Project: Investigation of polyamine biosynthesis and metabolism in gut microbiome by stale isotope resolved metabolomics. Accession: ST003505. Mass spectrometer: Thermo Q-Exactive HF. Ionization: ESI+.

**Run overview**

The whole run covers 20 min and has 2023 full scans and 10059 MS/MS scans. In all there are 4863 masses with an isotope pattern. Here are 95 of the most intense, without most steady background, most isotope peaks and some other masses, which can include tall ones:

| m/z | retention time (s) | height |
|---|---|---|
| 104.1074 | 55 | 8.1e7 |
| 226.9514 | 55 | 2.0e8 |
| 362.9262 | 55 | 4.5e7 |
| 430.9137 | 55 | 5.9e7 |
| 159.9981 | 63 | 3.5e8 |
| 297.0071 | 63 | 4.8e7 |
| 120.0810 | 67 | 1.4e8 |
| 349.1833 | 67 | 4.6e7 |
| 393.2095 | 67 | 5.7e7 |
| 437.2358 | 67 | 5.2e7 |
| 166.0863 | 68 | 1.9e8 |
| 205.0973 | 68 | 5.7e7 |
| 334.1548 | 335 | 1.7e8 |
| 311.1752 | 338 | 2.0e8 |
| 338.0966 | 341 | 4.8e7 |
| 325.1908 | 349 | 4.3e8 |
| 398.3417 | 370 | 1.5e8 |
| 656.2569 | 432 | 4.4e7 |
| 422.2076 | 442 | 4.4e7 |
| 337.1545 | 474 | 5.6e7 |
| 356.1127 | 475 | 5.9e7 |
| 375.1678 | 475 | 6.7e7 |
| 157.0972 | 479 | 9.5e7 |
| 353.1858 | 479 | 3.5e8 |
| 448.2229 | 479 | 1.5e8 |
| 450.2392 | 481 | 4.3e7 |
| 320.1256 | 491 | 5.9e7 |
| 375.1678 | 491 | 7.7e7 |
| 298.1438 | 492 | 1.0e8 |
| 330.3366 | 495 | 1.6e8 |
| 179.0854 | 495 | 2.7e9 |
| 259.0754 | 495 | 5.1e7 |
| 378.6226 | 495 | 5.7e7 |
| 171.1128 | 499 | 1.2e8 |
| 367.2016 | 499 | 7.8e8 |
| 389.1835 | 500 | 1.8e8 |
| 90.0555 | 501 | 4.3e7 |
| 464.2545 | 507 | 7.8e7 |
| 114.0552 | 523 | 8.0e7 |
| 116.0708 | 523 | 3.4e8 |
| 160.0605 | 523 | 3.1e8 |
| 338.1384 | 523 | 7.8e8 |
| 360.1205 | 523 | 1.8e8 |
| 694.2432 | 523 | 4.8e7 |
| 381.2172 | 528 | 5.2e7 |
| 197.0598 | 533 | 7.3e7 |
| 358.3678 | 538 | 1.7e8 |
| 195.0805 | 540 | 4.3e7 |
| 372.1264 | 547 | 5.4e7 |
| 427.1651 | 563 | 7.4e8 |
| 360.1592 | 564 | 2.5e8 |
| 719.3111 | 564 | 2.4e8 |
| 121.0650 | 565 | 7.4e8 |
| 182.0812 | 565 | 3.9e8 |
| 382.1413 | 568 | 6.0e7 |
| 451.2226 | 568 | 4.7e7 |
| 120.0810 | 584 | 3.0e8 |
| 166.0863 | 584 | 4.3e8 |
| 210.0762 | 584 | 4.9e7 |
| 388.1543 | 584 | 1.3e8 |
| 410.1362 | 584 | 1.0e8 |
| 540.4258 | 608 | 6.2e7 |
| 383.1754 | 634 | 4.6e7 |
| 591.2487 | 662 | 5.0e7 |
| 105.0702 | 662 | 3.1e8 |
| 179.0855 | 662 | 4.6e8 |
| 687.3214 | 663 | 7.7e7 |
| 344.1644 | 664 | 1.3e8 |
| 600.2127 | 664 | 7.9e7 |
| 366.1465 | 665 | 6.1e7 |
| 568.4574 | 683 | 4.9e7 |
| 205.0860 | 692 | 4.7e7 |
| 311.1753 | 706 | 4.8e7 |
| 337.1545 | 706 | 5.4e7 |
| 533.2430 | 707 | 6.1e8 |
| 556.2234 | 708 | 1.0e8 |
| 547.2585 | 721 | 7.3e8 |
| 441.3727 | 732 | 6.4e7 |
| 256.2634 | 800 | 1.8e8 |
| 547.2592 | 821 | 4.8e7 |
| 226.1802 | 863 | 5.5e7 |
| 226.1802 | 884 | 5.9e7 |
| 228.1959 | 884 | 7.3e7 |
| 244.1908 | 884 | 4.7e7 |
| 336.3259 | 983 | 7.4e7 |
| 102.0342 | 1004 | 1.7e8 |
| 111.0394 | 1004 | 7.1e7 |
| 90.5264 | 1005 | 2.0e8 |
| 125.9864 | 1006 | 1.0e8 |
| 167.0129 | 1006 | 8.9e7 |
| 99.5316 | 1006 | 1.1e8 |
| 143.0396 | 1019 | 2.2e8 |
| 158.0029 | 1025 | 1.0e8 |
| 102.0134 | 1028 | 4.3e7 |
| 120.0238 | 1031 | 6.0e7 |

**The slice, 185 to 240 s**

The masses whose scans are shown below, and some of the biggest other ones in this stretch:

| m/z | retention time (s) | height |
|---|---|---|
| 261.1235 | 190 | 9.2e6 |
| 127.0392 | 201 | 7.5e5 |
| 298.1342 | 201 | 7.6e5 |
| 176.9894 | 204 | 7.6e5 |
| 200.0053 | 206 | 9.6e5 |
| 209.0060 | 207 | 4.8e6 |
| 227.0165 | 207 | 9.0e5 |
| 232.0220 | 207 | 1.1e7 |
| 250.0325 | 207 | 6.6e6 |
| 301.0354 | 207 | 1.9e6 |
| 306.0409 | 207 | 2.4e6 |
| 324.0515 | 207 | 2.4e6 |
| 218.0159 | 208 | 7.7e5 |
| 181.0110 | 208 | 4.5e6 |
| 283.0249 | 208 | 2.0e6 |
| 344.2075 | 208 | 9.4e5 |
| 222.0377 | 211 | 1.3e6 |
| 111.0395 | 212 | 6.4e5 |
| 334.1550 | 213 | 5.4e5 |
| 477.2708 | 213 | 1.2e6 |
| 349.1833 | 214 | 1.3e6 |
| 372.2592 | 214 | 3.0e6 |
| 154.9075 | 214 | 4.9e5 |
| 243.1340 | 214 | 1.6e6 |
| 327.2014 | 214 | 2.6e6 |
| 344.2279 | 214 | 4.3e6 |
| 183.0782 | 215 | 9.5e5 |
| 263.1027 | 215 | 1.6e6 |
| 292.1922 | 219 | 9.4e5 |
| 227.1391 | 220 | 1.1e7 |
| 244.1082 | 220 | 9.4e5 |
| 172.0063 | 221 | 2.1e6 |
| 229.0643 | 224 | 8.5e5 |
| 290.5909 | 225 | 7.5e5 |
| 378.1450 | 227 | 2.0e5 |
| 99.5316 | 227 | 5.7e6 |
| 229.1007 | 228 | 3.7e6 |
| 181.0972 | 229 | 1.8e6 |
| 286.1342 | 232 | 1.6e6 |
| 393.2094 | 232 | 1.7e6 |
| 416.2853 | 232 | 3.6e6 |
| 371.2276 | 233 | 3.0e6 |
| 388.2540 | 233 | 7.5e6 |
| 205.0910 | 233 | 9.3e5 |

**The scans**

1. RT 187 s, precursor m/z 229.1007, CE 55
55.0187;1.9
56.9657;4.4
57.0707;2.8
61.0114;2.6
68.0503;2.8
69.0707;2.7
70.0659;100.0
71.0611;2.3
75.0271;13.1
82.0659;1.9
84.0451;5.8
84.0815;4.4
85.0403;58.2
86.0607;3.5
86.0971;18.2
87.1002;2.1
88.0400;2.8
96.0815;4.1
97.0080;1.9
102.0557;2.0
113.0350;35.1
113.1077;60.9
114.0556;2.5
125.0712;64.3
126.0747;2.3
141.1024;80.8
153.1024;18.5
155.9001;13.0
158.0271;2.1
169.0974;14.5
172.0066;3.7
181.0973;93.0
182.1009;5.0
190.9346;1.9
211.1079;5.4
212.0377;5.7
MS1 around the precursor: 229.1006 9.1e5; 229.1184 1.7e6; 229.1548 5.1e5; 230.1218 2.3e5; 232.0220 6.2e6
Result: Ion formula probably C10H17N2O2S+. (p = 0.59) The spectrum may be mixed.
Chance of each structure for C10H16N2O2S [M+H]+: cyclo(methionylpropyl), CSCCC1NC(=O)C2CCCN2C1=O: 0.22; other: 0.78
Fragment ions: 70.0659 = C4H8N+; 75.0271 = C3H7S+; 84.0451 = C4H6NO+; 84.0815 = C5H10N+; 85.0403 = C3H5N2O+; 86.0971 = C5H12N+; 96.0815 = C6H10N+; 113.0350 = C4H5N2O2+; 113.1077 = C6H13N2+; 125.0712 = C6H9N2O+; 141.1024 = C7H13N2O+ (loss of C3H4OS); 153.1024 = C8H13N2O+ (loss of C2H4OS); 169.0974 = C8H13N2O2+ (loss of C2H4S); 181.0973 = C9H13N2O2+ (loss of CH4S)

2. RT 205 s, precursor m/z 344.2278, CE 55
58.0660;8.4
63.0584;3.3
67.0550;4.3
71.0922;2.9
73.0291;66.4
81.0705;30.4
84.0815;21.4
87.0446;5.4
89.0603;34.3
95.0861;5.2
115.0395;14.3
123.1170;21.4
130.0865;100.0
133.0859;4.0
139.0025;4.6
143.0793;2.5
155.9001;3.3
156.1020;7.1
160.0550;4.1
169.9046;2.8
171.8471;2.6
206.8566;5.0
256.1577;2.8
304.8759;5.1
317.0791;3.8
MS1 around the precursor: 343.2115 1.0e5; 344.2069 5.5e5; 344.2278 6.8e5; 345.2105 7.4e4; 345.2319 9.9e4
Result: Ion formula C14H34NO8+; adduct and structure open. This ion alone may not settle the call. (p = 0.92).
Fragment ions: 67.0550 = C5H7+; 73.0291 = C3H5O2+; 81.0705 = C6H9+; 87.0446 = C4H7O2+; 89.0603 = C4H9O2+; 95.0861 = C7H11+; 115.0395 = C5H7O3+; 123.1170 = C9H15+; 156.1020 = C8H14NO2+

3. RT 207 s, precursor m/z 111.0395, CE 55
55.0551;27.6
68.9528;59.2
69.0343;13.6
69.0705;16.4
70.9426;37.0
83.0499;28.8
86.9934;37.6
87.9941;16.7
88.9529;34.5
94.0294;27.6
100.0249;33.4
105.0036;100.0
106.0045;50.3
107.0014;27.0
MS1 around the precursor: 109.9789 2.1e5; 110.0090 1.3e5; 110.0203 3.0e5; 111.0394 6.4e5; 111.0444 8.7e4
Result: Not annotated.

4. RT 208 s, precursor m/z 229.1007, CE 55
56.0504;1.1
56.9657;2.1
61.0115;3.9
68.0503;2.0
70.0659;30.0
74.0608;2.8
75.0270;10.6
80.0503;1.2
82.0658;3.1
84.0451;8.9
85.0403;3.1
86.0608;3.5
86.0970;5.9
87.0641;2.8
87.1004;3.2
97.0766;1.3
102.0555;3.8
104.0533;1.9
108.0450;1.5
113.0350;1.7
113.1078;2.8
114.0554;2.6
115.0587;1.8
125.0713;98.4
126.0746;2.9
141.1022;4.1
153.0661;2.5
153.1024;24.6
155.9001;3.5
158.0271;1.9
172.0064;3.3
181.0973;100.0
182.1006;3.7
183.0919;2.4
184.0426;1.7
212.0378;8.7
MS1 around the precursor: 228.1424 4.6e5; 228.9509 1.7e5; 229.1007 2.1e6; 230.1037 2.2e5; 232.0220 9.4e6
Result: Ion formula probably C10H17N2O2S+. (p = 0.59).
Chance of each structure for C10H16N2O2S [M+H]+: cyclo(methionylpropyl), CSCCC1NC(=O)C2CCCN2C1=O: 0.21; other: 0.79
Fragment ions: 70.0659 = C4H8N+; 75.0270 = C3H7S+; 84.0451 = C4H6NO+; 86.0970 = C5H12N+; 125.0713 = C6H9N2O+; 141.1022 = C7H13N2O+ (loss of C3H4OS); 153.1024 = C8H13N2O+ (loss of C2H4OS); 181.0973 = C9H13N2O2+ (loss of CH4S)

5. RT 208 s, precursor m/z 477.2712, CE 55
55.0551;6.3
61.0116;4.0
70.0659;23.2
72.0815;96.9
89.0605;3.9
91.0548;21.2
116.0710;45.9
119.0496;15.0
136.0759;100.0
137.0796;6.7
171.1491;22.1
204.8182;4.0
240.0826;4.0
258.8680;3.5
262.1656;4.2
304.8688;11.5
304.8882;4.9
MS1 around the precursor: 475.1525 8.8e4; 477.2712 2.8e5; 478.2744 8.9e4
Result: C24H37N4O6+; most likely C24H36N4O6 as [M+H]+. No structure assigned. (p = 0.99).
Chance of each structure for C24H36N4O6 [M+H]+: CC(C)C(N)C(=O)NC(C(=O)NC(Cc1ccc(O)cc1)C(=O)N1CCCC1C(=O)O)C(C)C (in silico): 0.12; other: 0.88
Fragment ions: 55.0551 = C4H7+; 70.0659 = C4H8N+; 72.0815 = C4H10N+; 91.0548 = C7H7+; 116.0710 = C5H10NO2+; 119.0496 = C8H7O+; 136.0759 = C8H10NO+; 171.1491 = C9H19N2O+; 240.0826 = C18H10N+; 262.1656 = C12H24NO5+

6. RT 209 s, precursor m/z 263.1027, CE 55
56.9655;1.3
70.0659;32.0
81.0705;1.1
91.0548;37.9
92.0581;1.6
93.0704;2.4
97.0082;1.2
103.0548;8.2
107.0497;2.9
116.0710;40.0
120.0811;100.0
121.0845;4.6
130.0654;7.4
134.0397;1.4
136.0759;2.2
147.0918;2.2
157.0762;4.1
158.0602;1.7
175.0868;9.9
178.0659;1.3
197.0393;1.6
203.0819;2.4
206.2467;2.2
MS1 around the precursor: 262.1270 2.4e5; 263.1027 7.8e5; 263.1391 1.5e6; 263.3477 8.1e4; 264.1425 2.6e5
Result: Ion formula C13H15N2O4+; adduct and structure open. (p = 0.92).
Chance of each structure for C13H14N2O4 [M+H]+: CC(=O)N1C(C(=O)O)CC2(O)c3ccccc3NC12: 0.16; other: 0.84
Fragment ions: 70.0659 = C4H8N+; 91.0548 = C7H7+; 103.0548 = C8H7+; 116.0710 = C5H10NO2+; 120.0811 = C8H10N+; 130.0654 = C9H8N+; 157.0762 = C10H9N2+; 175.0868 = C10H11N2O+ (loss of C3H4O3)

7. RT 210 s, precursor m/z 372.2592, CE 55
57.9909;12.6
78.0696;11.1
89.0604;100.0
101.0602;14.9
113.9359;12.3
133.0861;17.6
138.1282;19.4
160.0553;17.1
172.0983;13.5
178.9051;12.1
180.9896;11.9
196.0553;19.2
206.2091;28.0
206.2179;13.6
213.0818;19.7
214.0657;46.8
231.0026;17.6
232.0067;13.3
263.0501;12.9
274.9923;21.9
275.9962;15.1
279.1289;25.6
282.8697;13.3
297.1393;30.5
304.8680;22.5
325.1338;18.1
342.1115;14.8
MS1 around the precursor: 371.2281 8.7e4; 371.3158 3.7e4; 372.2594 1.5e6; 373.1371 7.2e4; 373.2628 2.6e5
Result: Small ions: 138.1282 C9H16N+, 133.0861 C6H13O3+, 101.0602 C5H9O2+, 89.0604 C4H9O2+.

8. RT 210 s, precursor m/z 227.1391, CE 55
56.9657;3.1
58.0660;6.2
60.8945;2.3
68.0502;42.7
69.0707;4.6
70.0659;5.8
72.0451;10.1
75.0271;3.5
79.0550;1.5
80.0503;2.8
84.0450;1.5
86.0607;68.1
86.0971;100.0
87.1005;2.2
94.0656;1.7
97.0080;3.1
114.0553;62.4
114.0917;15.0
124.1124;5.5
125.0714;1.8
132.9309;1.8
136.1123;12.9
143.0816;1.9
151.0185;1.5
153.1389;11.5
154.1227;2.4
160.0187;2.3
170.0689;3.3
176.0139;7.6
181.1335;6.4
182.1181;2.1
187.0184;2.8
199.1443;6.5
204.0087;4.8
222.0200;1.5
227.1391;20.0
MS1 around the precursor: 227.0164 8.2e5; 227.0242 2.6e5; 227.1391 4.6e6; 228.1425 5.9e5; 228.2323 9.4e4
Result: C11H18N2O3, [M+H]+: cyclo(L-Leu-L-4-Hyp) or an isomer (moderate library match). CC(C)CC1NC(=O)C2CC(O)CN2C1=O.
Fragment ions: 58.0660 = C3H8N+; 68.0502 = C4H6N+; 69.0707 = C5H9+; 70.0659 = C4H8N+; 72.0451 = C3H6NO+; 80.0503 = C5H6N+; 86.0607 = C4H8NO+; 86.0971 = C5H12N+; 114.0553 = C5H8NO2+; 114.0917 = C6H12NO+; 124.1124 = C8H14N+; 136.1123 = C9H14N+ (loss of C2H5NO3); 143.0816 = C6H11N2O2+ (loss of C5H8O); 153.1389 = C9H17N2+ (loss of C2H2O3); 154.1227 = C9H16NO+ (loss of C2H3NO2); 181.1335 = C10H17N2O+ (loss of CH2O2); 182.1181 = C10H16NO2+ (loss of CH3NO); 199.1443 = C10H19N2O2+ (loss of CO); 227.1391 = C11H19N2O3+ precursor

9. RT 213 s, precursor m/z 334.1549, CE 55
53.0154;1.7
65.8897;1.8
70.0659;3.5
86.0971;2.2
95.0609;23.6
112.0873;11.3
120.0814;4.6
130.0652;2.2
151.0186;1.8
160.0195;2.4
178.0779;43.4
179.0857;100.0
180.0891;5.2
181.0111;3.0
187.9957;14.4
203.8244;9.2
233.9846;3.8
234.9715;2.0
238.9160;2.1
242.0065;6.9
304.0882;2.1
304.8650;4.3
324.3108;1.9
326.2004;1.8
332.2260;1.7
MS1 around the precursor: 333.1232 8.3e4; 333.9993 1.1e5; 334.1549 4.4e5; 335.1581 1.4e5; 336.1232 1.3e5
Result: C20H20N3O2+; most likely C20H19N3O2 as [M+H]+. No structure assigned. (p = 0.95). Class: Fluorenes.
Fragment ions: 95.0609 = C5H7N2+; 112.0873 = C5H10N3+; 120.0814 = C8H10N+; 178.0779 = C14H10+•; 179.0857 = C14H11+

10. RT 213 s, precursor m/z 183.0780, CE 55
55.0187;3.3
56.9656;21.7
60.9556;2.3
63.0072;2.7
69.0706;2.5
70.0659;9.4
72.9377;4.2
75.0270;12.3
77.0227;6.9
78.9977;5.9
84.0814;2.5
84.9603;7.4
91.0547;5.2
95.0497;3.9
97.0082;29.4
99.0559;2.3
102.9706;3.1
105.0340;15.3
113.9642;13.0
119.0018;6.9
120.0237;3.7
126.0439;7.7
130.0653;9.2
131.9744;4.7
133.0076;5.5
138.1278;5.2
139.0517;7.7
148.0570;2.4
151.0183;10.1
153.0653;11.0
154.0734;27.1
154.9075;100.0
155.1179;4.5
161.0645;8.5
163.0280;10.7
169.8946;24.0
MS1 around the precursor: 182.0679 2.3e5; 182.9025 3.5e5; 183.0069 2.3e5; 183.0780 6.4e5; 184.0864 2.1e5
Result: Small ions: 130.0653 C9H8N+, 91.0547 C7H7+, 70.0659 C4H8N+. The spectrum may be mixed.

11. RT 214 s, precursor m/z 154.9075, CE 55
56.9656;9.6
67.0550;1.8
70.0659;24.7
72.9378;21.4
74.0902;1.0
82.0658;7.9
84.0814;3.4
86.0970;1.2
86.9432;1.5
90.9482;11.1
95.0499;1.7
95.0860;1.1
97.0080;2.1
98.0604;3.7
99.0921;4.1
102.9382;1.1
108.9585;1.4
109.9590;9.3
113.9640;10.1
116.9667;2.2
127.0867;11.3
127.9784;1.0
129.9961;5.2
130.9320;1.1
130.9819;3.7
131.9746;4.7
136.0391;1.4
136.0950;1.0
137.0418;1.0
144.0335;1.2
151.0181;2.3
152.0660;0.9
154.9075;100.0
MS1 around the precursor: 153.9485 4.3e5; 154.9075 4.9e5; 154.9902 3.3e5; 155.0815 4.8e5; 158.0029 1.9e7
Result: No annotation. The spectrum may be mixed.

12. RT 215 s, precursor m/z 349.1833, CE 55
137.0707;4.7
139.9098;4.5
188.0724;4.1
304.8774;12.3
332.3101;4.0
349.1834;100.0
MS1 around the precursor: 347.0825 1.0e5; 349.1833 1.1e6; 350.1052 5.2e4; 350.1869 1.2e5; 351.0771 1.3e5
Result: Ion formula C14H30NaO8+; adduct and structure open. This ion alone may not settle the call.

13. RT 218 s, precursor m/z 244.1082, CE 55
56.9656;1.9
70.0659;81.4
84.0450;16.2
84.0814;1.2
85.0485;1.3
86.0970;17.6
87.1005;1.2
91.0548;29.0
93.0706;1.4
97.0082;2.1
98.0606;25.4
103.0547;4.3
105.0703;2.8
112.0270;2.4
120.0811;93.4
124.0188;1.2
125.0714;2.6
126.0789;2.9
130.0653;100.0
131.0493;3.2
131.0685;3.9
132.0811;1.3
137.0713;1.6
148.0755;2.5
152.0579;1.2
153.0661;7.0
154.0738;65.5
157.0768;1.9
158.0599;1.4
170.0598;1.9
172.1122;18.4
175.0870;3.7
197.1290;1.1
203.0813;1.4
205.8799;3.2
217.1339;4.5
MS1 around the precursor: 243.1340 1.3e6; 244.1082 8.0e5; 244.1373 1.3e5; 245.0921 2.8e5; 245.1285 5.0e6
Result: Formula C13H13N3O2 ([M+H]+), rings plus double bonds: 9. No structure assigned.
Fragment ions: 70.0659 = C4H8N+; 84.0450 = C4H6NO+; 91.0548 = C7H7+; 98.0606 = C5H8NO+; 103.0547 = C8H7+; 120.0811 = C8H10N+; 130.0653 = C9H8N+; 153.0661 = C7H9N2O2+ (loss of C6H5N); 154.0738 = C7H10N2O2+•; 172.1122 = C12H14N+ (loss of CN2O2)

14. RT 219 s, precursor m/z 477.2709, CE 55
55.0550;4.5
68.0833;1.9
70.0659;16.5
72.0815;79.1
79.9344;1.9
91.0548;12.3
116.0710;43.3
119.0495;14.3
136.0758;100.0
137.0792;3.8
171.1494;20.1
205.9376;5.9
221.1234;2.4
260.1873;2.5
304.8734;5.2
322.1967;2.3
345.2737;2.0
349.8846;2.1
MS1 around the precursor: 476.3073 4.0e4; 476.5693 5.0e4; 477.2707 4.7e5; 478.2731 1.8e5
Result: C24H37N4O6+; most likely C24H36N4O6 as [M+H]+. No structure assigned. (p = 0.99).
Chance of each structure for C24H36N4O6 [M+H]+: CC(C)C(N)C(=O)NC(C(=O)NC(Cc1ccc(O)cc1)C(=O)N1CCCC1C(=O)O)C(C)C (in silico): 0.12; other: 0.88
Fragment ions: 55.0550 = C4H7+; 70.0659 = C4H8N+; 72.0815 = C4H10N+; 91.0548 = C7H7+; 116.0710 = C5H10NO2+; 119.0495 = C8H7O+; 136.0758 = C8H10NO+; 171.1494 = C9H19N2O+

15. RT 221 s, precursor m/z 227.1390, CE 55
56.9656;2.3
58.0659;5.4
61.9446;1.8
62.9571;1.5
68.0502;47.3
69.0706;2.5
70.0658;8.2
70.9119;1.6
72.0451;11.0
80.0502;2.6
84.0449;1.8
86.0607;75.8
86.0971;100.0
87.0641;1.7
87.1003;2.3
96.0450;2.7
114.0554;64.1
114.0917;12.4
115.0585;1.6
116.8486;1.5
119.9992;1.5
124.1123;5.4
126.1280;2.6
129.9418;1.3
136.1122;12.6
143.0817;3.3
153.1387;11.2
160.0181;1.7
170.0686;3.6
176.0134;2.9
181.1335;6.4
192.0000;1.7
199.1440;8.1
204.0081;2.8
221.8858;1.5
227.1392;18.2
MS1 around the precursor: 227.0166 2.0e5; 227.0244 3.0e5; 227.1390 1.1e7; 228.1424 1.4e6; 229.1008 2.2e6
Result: Level 2: cyclo(L-Leu-L-4-Hyp) | C11H18N2O3 | [M+H]+ | CC(C)CC1NC(=O)C2CC(O)CN2C1=O Regioisomers cannot be ruled out by MS2.
Fragment ions: 58.0659 = C3H8N+; 68.0502 = C4H6N+; 69.0706 = C5H9+; 70.0658 = C4H8N+; 72.0451 = C3H6NO+; 80.0502 = C5H6N+; 86.0607 = C4H8NO+; 86.0971 = C5H12N+; 96.0450 = C5H6NO+; 114.0554 = C5H8NO2+; 114.0917 = C6H12NO+; 124.1123 = C8H14N+; 136.1122 = C9H14N+ (loss of C2H5NO3); 143.0817 = C6H11N2O2+ (loss of C5H8O); 153.1387 = C9H17N2+ (loss of C2H2O3); 181.1335 = C10H17N2O+ (loss of CH2O2); 199.1440 = C10H19N2O2+ (loss of CO); 227.1392 = C11H19N2O3+ precursor

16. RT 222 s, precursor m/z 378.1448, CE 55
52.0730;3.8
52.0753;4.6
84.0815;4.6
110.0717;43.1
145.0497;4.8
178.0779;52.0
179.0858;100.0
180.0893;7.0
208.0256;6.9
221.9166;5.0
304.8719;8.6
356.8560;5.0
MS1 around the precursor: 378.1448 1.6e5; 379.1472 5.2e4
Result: C21H20N3O4+; most likely C21H19N3O4 as [M+H]+. No structure assigned. (p = 0.94).
Chance of each structure for C21H19N3O4 [M+H]+: O=C(NC(Cc1cnc[nH]1)C(=O)O)OCC1c2ccccc2-c2ccccc21: 0.54; NC(Cc1cnc[nH]1)(C(=O)O)C(=O)OCC1c2ccccc2-c2ccccc21: 0.04; O=C(NC(Cc1ccn[nH]1)C(=O)O)OCC1c2ccccc2-c2ccccc21: 0.04; O=C(NC(Cn1cccn1)C(=O)O)OCC1c2ccccc2-c2ccccc21: 0.03; other: 0.35
Fragment ions: 84.0815 = C5H10N+; 110.0717 = C5H8N3+; 145.0497 = C6H9O4+; 178.0779 = C14H10+•; 179.0858 = C14H11+

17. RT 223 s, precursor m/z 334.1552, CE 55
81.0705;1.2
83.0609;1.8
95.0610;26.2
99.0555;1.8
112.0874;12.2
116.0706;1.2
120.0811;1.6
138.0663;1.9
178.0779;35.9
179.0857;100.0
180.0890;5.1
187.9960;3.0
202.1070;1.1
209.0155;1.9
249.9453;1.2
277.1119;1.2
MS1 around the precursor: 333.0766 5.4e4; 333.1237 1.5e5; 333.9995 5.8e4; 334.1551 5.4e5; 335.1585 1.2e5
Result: C20H20N3O2+; most likely C20H19N3O2 as [M+H]+. No structure assigned. (p = 0.99).
Fragment ions: 95.0610 = C5H7N2+; 112.0874 = C5H10N3+; 178.0779 = C14H10+•; 179.0857 = C14H11+

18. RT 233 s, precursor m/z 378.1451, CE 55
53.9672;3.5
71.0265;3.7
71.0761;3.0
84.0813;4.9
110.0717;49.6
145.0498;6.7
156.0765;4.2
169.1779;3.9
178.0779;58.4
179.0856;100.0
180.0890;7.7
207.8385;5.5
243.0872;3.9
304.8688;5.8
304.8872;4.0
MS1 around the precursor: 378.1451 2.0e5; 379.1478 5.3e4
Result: C21H20N3O4+; most likely C21H19N3O4 as [M+H]+. No structure assigned. (p = 0.94).
Chance of each structure for C21H19N3O4 [M+H]+: O=C(NC(Cc1cnc[nH]1)C(=O)O)OCC1c2ccccc2-c2ccccc21: 0.54; NC(Cc1cnc[nH]1)(C(=O)O)C(=O)OCC1c2ccccc2-c2ccccc21: 0.04; O=C(NC(Cc1ccn[nH]1)C(=O)O)OCC1c2ccccc2-c2ccccc21: 0.04; O=C(NC(Cn1cccn1)C(=O)O)OCC1c2ccccc2-c2ccccc21: 0.03; other: 0.35
Fragment ions: 84.0813 = C5H10N+; 110.0717 = C5H8N3+; 145.0498 = C6H9O4+; 156.0765 = C6H10N3O2+; 178.0779 = C14H10+•; 179.0856 = C14H11+

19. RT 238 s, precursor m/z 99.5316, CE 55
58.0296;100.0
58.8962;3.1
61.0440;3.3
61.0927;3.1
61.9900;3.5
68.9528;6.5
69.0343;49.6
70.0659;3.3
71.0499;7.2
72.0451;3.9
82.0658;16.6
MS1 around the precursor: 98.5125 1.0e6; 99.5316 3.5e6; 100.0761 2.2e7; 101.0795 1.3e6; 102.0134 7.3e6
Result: Unknown. The spectrum may be mixed.

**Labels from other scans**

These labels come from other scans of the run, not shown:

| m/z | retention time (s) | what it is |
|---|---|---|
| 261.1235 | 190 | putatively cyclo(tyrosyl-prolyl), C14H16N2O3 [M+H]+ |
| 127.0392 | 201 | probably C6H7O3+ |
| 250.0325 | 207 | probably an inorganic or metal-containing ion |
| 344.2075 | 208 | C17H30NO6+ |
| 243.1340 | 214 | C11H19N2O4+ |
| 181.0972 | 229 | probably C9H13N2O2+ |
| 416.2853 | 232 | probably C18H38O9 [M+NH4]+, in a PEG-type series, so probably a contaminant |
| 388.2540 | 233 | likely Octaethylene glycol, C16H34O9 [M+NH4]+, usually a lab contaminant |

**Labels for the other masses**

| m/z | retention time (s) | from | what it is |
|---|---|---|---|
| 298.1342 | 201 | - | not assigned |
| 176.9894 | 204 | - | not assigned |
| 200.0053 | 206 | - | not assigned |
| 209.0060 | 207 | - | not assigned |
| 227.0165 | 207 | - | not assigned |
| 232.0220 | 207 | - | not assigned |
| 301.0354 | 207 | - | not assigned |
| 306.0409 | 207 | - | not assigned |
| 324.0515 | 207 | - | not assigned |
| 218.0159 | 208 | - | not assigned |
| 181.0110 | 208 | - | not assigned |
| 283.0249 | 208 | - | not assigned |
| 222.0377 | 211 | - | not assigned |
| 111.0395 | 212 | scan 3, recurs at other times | not assigned (perhaps background, or a peak's tail) |
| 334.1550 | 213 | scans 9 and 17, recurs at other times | probably C20H19N3O2 [M+H]+ (perhaps background, or a peak's tail) |
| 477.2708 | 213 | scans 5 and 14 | probably C24H36N4O6 [M+H]+ |
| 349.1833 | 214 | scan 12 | probably C14H30NaO8+, which with 327.2014 and 344.2279 fits [M+Na]+ of C14H30O8 |
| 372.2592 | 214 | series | probably an ethoxylated polymer, in a series with steps of C2H4O |
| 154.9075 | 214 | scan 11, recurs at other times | not assigned (perhaps background, or a peak's tail) |
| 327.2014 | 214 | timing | probably [M+H]+ of the molecule that gives 349.1833 (C14H30O8) |
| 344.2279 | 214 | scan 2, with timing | probably [M+NH4]+ of the molecule that gives 349.1833 (C14H30O8) |
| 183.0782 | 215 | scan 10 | not assigned |
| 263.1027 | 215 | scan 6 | C13H15N2O4+ |
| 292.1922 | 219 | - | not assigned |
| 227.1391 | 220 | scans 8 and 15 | putatively cyclo(L-Leu-L-4-Hyp) or an isomer, C11H18N2O3 [M+H]+ |
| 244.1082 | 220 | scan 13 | probably C13H13N3O2 [M+H]+ |
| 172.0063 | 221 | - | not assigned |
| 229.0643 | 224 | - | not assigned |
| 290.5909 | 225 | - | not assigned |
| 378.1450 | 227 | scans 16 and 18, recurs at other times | probably C21H19N3O4 [M+H]+ (perhaps background, or a peak's tail) |
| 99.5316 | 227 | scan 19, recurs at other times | not assigned (perhaps background, or a peak's tail) |
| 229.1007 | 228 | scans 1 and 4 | tentatively C10H17N2O2S+ (the spectrum may be mixed) |
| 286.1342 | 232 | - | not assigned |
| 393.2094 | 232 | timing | probably [M+Na]+ of the molecule that gives 388.2540 (likely Octaethylene glycol), usually a lab contaminant |
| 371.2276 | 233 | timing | probably [M+H]+ of the molecule that gives 388.2540 (likely Octaethylene glycol), usually a lab contaminant |
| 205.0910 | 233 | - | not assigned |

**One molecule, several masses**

- At 214 s, 3 masses probably come from one molecule, C14H30O8: 349.1833 [M+Na]+, 327.2014 [M+H]+ and 344.2279 [M+NH4]+.
- At 233 s, 3 masses probably come from one molecule, likely Octaethylene glycol (C16H34O9), usually a lab contaminant: 388.2540 [M+NH4]+, 371.2276 [M+H]+ and 393.2094 [M+Na]+.